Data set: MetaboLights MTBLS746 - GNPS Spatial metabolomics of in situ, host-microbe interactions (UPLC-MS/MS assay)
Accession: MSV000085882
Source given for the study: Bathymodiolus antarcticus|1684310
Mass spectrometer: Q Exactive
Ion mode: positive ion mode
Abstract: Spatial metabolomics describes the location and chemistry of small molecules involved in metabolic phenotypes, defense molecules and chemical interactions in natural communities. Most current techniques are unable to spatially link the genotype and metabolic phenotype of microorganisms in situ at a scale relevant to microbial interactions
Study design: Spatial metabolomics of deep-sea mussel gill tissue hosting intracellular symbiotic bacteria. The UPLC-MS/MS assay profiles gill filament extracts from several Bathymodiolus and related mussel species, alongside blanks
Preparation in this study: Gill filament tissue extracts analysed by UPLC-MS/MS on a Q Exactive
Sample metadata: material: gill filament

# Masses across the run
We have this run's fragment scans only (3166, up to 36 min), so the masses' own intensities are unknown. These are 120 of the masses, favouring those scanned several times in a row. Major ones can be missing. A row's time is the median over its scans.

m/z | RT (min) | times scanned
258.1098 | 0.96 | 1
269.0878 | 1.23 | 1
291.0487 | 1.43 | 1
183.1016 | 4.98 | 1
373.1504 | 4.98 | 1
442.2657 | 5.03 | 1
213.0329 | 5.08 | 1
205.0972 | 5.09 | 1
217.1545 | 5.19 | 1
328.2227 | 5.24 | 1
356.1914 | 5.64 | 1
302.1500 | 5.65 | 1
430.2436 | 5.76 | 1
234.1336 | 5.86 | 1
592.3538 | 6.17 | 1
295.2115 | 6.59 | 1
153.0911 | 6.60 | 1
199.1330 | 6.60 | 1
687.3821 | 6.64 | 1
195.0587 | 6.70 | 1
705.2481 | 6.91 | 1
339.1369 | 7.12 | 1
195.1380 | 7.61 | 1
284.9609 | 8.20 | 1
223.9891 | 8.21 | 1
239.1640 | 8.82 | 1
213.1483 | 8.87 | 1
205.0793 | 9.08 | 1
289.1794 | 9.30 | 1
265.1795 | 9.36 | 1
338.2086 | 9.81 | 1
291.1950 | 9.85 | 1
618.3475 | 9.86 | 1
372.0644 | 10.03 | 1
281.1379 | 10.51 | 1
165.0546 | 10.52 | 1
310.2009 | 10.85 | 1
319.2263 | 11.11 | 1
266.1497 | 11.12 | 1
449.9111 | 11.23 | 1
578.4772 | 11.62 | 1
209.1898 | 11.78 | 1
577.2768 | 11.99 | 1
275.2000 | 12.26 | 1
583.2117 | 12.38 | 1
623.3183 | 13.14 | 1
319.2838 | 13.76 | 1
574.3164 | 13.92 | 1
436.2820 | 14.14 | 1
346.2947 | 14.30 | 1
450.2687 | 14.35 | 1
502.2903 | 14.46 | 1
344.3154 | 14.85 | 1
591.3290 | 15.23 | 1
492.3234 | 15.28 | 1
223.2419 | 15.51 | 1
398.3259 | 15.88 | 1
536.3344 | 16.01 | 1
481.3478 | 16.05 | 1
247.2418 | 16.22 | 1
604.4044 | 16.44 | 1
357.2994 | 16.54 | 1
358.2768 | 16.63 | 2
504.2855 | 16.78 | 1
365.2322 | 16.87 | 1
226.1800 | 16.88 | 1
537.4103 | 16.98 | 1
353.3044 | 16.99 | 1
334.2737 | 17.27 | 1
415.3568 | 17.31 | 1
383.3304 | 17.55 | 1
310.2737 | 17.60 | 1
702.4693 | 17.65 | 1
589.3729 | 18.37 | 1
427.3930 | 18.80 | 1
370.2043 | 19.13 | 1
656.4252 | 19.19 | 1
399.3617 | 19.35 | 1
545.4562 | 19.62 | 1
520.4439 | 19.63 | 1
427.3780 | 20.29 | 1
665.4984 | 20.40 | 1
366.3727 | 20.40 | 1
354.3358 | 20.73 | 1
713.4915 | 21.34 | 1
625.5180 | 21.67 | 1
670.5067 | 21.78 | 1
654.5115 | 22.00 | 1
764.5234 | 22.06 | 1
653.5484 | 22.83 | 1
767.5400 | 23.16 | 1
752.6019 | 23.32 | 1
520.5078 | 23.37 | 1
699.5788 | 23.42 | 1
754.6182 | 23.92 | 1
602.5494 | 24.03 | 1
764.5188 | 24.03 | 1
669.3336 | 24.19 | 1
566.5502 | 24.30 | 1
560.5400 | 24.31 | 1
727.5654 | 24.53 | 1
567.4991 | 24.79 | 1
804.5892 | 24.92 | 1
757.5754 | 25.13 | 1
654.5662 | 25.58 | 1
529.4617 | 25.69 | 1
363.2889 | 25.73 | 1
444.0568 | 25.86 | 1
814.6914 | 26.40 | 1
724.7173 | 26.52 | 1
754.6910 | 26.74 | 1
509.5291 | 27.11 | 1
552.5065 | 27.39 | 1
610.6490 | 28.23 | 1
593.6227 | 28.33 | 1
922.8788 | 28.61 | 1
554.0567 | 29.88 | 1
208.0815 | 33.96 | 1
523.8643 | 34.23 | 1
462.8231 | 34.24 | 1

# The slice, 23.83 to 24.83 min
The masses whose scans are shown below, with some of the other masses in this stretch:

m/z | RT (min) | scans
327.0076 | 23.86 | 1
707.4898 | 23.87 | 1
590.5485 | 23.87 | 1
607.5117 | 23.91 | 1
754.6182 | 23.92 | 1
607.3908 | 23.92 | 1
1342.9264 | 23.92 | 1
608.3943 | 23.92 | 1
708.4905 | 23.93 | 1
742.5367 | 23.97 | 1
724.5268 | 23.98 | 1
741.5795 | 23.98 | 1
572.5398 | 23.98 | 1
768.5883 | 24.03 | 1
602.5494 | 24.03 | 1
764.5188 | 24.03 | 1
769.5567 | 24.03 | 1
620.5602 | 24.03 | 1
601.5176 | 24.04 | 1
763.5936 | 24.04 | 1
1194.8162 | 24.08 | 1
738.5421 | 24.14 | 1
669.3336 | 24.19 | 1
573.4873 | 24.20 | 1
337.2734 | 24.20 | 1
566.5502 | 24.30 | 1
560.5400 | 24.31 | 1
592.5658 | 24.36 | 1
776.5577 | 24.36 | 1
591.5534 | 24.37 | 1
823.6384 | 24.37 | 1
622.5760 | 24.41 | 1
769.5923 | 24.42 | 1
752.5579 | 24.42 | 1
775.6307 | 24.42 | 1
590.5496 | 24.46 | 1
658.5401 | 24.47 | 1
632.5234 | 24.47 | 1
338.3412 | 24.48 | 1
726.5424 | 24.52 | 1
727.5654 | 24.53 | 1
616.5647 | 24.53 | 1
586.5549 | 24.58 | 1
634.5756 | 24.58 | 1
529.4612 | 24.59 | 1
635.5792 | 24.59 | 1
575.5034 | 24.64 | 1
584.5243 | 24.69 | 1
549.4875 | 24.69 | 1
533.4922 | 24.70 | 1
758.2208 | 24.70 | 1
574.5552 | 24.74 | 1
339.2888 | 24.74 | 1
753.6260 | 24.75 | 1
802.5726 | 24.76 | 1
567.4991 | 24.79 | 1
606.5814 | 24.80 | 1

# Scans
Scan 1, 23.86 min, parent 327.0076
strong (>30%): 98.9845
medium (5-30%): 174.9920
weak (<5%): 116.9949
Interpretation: Tentative composition C9H19Cl3O4P+.

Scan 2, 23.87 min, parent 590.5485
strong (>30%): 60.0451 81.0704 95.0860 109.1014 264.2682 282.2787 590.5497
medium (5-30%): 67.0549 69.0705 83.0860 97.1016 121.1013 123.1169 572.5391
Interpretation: [M+H]+ of Cer 18:1;O2/20:2, C38H71NO3 (rule-based lipid annotation).
Annotated peaks: m/z 60.0451 C2H6NO+; m/z 67.0549 C5H7+; m/z 69.0705 C5H9+; m/z 81.0704 C6H9+; m/z 83.0860 C6H11+; m/z 95.0860 C7H11+; m/z 97.1016 C7H13+; m/z 109.1014 C8H13+; m/z 121.1013 C9H13+; m/z 123.1169 C9H15+; m/z 264.2682 C18H34N+; m/z 590.5497 C38H72NO3+ (precursor)

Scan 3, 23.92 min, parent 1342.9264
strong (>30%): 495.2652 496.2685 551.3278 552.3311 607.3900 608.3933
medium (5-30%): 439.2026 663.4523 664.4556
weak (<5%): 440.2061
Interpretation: Ion formula C84H130NO8P2+; adduct and structure open. Another ion of the same compound would help confirm this. Some main peaks are unassigned, so the spectrum may be mixed.

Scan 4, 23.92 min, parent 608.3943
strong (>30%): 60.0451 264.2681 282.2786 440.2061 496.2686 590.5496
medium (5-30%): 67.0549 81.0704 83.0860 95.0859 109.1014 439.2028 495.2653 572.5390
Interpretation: Tentative composition C38H56O4P+. The selected precursor is its M+1 isotope peak.

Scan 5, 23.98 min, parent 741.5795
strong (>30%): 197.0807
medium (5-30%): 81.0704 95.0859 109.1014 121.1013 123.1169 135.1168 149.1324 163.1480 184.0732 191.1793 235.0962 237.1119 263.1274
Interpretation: Low-mass fragments fit 163.1480 C12H19+, 149.1324 C11H17+, 135.1168 C10H15+, 123.1169 C9H15+, 121.1013 C9H13+, 109.1014 C8H13+, 95.0859 C7H11+, 81.0704 C6H9+.

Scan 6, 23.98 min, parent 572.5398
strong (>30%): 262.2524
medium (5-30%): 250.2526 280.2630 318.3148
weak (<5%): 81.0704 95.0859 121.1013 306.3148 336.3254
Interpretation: Ion formula C38H70NO2+; adduct and structure open.

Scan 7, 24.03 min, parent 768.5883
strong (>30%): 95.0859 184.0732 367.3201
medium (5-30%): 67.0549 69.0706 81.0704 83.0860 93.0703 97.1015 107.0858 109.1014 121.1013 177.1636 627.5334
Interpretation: Level 3: PC O-36:4 | C44H82NO7P | [M+H]+.
Annotated peaks: m/z 67.0549 C5H7+; m/z 69.0706 C5H9+; m/z 81.0704 C6H9+; m/z 83.0860 C6H11+; m/z 93.0703 C7H9+; m/z 95.0859 C7H11+; m/z 97.1015 C7H13+; m/z 107.0858 C8H11+; m/z 109.1014 C8H13+; m/z 121.1013 C9H13+; m/z 177.1636 C13H21+; m/z 184.0732 C5H15NO4P+

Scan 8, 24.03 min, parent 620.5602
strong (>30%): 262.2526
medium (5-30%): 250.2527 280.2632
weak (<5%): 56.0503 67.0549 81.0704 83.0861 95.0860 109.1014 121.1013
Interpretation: C39H74NO4+; most likely C39H73NO4 as [M+H]+. No structure assigned. (p = 0.96).
Annotated peaks: m/z 250.2527 C17H32N+; m/z 262.2526 C18H32N+; m/z 280.2632 C18H34NO+

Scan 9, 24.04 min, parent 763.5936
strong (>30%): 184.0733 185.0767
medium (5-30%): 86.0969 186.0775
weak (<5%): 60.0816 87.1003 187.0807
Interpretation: Tentative composition C41H84N2O8P+. (p = 0.68).
Annotated peaks: m/z 86.0969 C5H12N+; m/z 184.0733 C5H15NO4P+

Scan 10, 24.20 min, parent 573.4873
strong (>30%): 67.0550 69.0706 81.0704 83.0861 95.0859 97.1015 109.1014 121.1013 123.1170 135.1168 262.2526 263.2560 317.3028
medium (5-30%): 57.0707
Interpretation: Tentative composition C37H65O4+. The call may need more than this one scan. (p = 0.58).
Annotated peaks: m/z 57.0707 C4H9+; m/z 67.0550 C5H7+; m/z 69.0706 C5H9+; m/z 81.0704 C6H9+; m/z 83.0861 C6H11+; m/z 95.0859 C7H11+; m/z 97.1015 C7H13+; m/z 109.1014 C8H13+; m/z 121.1013 C9H13+; m/z 123.1170 C9H15+; m/z 135.1168 C10H15+

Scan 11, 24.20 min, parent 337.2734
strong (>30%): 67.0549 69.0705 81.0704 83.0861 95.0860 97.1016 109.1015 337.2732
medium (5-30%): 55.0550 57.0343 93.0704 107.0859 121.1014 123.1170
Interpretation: Ion formula C21H37O3+; adduct and structure open. (p = 1.00).
Annotated peaks: m/z 55.0550 C4H7+; m/z 57.0343 C3H5O+; m/z 67.0549 C5H7+; m/z 69.0705 C5H9+; m/z 81.0704 C6H9+; m/z 83.0861 C6H11+; m/z 93.0704 C7H9+; m/z 95.0860 C7H11+; m/z 97.1016 C7H13+; m/z 107.0859 C8H11+; m/z 109.1015 C8H13+; m/z 121.1014 C9H13+; m/z 123.1170 C9H15+; m/z 337.2732 C21H37O3+ (precursor)

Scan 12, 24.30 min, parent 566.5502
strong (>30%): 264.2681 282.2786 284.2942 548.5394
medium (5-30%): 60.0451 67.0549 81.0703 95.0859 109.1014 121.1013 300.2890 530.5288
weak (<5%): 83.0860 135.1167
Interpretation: Level 3: Cer 18:1;O2/18:0 | C36H71NO3 | [M+H]+.
Annotated peaks: m/z 60.0451 C2H6NO+; m/z 67.0549 C5H7+; m/z 81.0703 C6H9+; m/z 83.0860 C6H11+; m/z 95.0859 C7H11+; m/z 109.1014 C8H13+; m/z 121.1013 C9H13+; m/z 135.1167 C10H15+

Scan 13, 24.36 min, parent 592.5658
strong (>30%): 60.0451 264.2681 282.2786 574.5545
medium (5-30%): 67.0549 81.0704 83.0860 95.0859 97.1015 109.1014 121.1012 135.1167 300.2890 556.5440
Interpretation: ceramide; Cer 18:1;O2/20:1; C38H73NO3; [M+H]+.
Annotated peaks: m/z 60.0451 C2H6NO+; m/z 67.0549 C5H7+; m/z 81.0704 C6H9+; m/z 83.0860 C6H11+; m/z 95.0859 C7H11+; m/z 97.1015 C7H13+; m/z 109.1014 C8H13+; m/z 121.1012 C9H13+; m/z 135.1167 C10H15+

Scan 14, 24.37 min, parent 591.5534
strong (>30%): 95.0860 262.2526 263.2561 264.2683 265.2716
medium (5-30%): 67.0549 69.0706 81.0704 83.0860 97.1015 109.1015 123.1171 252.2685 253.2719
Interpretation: Low-mass fragments fit 123.1171 C9H15+, 109.1015 C8H13+, 97.1015 C7H13+, 95.0860 C7H11+, 83.0860 C6H11+, 81.0704 C6H9+, 67.0549 C5H7+.

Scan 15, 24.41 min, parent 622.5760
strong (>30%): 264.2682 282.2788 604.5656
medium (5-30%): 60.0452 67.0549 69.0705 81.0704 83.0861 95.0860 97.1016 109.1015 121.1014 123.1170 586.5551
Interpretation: Ion formula C39H76NO4+; adduct and structure open. (p = 0.99).
Annotated peaks: m/z 60.0452 C2H6NO+; m/z 67.0549 C5H7+; m/z 69.0705 C5H9+; m/z 81.0704 C6H9+; m/z 83.0861 C6H11+; m/z 95.0860 C7H11+; m/z 97.1016 C7H13+; m/z 109.1015 C8H13+; m/z 121.1014 C9H13+; m/z 123.1170 C9H15+; m/z 264.2682 C18H34N+; m/z 282.2788 C18H36NO+

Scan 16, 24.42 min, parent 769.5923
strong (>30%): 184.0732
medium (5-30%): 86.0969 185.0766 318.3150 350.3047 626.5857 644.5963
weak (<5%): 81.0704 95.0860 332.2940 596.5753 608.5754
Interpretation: A weak lead: PC O-36:4, C44H82NO7P, [M+H]+. The selected precursor is its M+1 isotope peak. (p = 0.59)

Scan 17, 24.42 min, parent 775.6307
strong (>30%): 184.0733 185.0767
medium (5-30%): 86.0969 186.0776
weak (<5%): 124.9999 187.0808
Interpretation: Likely the lipid SM 38:1;O3 (C43H88N2O7P, [M]+). (p = 0.83).
Annotated peaks: m/z 86.0969 C5H12N+; m/z 184.0733 C5H15NO4P+

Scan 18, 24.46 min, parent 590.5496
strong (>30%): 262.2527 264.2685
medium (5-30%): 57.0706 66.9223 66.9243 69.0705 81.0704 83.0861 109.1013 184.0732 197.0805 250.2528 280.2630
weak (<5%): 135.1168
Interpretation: A weak lead: Cer 38:3;O2, C38H71NO3, [M+H]+. (p = 0.62).
Annotated peaks: m/z 57.0706 C4H9+; m/z 69.0705 C5H9+; m/z 81.0704 C6H9+; m/z 83.0861 C6H11+; m/z 109.1013 C8H13+; m/z 135.1168 C10H15+; m/z 250.2528 C17H32N+; m/z 262.2527 C18H32N+; m/z 264.2685 C18H34N+

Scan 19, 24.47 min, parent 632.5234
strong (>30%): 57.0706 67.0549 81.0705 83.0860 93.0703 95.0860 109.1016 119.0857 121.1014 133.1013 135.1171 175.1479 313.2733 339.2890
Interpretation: Ion formula C39H70NO5+; adduct and structure open. (p = 1.00).
Annotated peaks: m/z 57.0706 C4H9+; m/z 67.0549 C5H7+; m/z 81.0705 C6H9+; m/z 83.0860 C6H11+; m/z 93.0703 C7H9+; m/z 95.0860 C7H11+; m/z 109.1016 C8H13+; m/z 119.0857 C9H11+; m/z 121.1014 C9H13+; m/z 133.1013 C10H13+; m/z 135.1171 C10H15+; m/z 175.1479 C13H19+

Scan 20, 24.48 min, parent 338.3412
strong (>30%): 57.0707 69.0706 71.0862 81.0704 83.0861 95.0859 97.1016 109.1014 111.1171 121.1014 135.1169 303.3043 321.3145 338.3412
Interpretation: C22H44NO+; most likely C22H43NO as [M+H]+. No structure assigned. (p = 0.95). Class: Fatty Acyls.
Annotated peaks: m/z 57.0707 C4H9+; m/z 69.0706 C5H9+; m/z 71.0862 C5H11+; m/z 81.0704 C6H9+; m/z 83.0861 C6H11+; m/z 95.0859 C7H11+; m/z 97.1016 C7H13+; m/z 109.1014 C8H13+; m/z 111.1171 C8H15+; m/z 121.1014 C9H13+; m/z 135.1169 C10H15+; m/z 303.3043 C22H39+ (H2O + NH3 lost); m/z 338.3412 C22H44NO+ (precursor)

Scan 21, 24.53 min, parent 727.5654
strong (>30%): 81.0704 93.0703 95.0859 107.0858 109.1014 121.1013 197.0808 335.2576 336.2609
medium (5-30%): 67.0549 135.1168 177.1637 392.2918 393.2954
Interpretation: Low-mass fragments fit 135.1168 C10H15+, 121.1013 C9H13+, 109.1014 C8H13+, 107.0858 C8H11+, 95.0859 C7H11+, 93.0703 C7H9+, 81.0704 C6H9+.

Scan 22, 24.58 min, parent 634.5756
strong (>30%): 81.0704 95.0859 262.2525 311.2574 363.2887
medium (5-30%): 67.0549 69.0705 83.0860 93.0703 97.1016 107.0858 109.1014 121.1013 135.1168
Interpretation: Tentative composition C40H76NO4+. (p = 0.55).
Annotated peaks: m/z 67.0549 C5H7+; m/z 69.0705 C5H9+; m/z 81.0704 C6H9+; m/z 83.0860 C6H11+; m/z 93.0703 C7H9+; m/z 95.0859 C7H11+; m/z 97.1016 C7H13+; m/z 107.0858 C8H11+; m/z 109.1014 C8H13+; m/z 121.1013 C9H13+; m/z 135.1168 C10H15+; m/z 262.2525 C18H32N+

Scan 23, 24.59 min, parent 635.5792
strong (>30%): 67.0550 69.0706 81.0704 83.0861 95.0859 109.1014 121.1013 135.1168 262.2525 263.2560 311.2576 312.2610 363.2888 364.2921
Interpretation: Low-mass fragments fit 135.1168 C10H15+, 121.1013 C9H13+, 109.1014 C8H13+, 95.0859 C7H11+, 83.0861 C6H11+, 81.0704 C6H9+.

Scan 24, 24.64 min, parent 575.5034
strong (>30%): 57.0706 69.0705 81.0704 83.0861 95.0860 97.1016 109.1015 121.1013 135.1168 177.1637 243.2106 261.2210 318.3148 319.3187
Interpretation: Tentative composition C37H67O4+. (p = 0.87).
Annotated peaks: m/z 57.0706 C4H9+; m/z 69.0705 C5H9+; m/z 81.0704 C6H9+; m/z 83.0861 C6H11+; m/z 95.0860 C7H11+; m/z 97.1016 C7H13+; m/z 109.1015 C8H13+; m/z 121.1013 C9H13+; m/z 135.1168 C10H15+; m/z 177.1637 C13H21+; m/z 243.2106 C18H27+; m/z 261.2210 C18H29O+

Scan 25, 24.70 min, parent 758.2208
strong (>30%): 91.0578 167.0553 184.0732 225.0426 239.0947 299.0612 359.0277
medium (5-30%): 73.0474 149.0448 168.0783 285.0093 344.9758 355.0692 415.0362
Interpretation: Likely siloxane background ion. (p = 0.95)

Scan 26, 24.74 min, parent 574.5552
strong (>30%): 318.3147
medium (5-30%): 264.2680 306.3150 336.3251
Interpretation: Ion formula C38H72NO2+; adduct and structure open.

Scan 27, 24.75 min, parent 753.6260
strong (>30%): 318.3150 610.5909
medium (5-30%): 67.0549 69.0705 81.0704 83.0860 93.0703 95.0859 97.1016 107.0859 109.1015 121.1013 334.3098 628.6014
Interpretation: Low-mass fragments fit 121.1013 C9H13+, 109.1015 C8H13+, 107.0859 C8H11+, 97.1016 C7H13+, 95.0859 C7H11+, 93.0703 C7H9+, 83.0860 C6H11+, 81.0704 C6H9+, 69.0705 C5H9+, 67.0549 C5H7+.

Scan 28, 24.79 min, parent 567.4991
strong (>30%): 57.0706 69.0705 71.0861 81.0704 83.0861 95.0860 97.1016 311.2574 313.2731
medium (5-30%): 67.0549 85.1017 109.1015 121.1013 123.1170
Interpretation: Ion formula C35H67O5+; adduct and structure open. (p = 1.00). Class: Glycerolipids.
Annotated peaks: m/z 57.0706 C4H9+; m/z 67.0549 C5H7+; m/z 69.0705 C5H9+; m/z 71.0861 C5H11+; m/z 81.0704 C6H9+; m/z 83.0861 C6H11+; m/z 85.1017 C6H13+; m/z 95.0860 C7H11+; m/z 97.1016 C7H13+; m/z 109.1015 C8H13+; m/z 121.1013 C9H13+; m/z 123.1170 C9H15+

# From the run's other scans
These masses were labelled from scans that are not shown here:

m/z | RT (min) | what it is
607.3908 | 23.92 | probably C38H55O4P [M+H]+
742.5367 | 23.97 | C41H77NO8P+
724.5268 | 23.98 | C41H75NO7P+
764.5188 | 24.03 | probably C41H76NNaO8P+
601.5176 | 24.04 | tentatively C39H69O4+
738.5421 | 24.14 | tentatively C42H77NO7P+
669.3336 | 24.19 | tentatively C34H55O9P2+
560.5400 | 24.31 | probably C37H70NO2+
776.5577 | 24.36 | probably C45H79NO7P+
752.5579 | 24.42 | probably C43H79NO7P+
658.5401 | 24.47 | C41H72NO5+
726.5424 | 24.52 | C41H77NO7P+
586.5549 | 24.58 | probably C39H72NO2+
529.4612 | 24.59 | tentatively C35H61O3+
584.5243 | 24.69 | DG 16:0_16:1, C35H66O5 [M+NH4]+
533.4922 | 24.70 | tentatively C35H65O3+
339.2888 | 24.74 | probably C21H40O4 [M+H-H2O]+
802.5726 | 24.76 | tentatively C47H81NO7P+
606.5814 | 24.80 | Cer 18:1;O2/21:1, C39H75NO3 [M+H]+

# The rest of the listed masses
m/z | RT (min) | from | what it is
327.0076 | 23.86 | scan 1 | tentatively C9H19Cl3O4P+
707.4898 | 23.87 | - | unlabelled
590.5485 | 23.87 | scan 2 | Cer 18:1;O2/20:2, C38H71NO3 [M+H]+
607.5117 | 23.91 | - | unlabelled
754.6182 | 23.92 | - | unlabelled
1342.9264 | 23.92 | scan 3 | probably C84H130NO8P2+ (the spectrum may be mixed)
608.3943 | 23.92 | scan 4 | perhaps an isotope peak of C38H56O4P+
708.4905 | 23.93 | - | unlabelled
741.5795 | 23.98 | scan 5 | unlabelled
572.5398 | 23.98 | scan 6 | probably C38H70NO2+
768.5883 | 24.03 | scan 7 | PC O-36:4, C44H82NO7P [M+H]+
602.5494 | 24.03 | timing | probably [M+H-H2O]+ of the molecule that gives 620.5602 (C39H73NO4)
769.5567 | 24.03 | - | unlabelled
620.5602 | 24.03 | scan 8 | probably C39H73NO4 [M+H]+
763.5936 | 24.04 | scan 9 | tentatively C41H84N2O8P+
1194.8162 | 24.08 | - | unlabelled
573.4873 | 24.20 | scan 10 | tentatively C37H65O4+
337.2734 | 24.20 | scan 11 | C21H37O3+
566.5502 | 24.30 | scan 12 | Cer 18:1;O2/18:0, C36H71NO3 [M+H]+
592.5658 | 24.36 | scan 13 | Cer 18:1;O2/20:1, C38H73NO3 [M+H]+
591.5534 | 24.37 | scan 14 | unlabelled
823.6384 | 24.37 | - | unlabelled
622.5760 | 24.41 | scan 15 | C39H76NO4+
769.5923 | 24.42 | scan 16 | perhaps an isotope peak of C44H83NO7P+
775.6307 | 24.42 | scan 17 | likely SM 38:1;O3, C43H88N2O7P [M]+
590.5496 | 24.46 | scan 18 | tentatively Cer 38:3;O2, C38H71NO3 [M+H]+
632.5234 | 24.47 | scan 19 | C39H70NO5+
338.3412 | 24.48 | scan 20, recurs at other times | probably C22H43NO [M+H]+ (perhaps background, or a peak's tail)
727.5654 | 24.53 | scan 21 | unlabelled
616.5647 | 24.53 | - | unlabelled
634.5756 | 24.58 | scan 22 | tentatively C40H76NO4+
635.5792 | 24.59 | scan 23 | unlabelled
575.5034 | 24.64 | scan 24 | tentatively C37H67O4+
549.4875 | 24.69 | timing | probably [M+H-H2O]+ of the molecule that gives 584.5243 (DG 16:0_16:1)
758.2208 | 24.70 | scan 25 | probably a siloxane background ion
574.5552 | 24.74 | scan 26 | probably C38H72NO2+
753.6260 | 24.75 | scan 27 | unlabelled
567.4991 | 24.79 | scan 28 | C35H67O5+

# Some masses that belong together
- At 24.03 min, 2 masses probably come from one molecule, C39H73NO4: 620.5602 [M+H]+ and 602.5494 [M+H-H2O]+.
- At 24.69 min, 2 masses probably come from one molecule, DG 16:0_16:1 (C35H66O5): 584.5243 [M+NH4]+ and 549.4875 [M+H-H2O]+.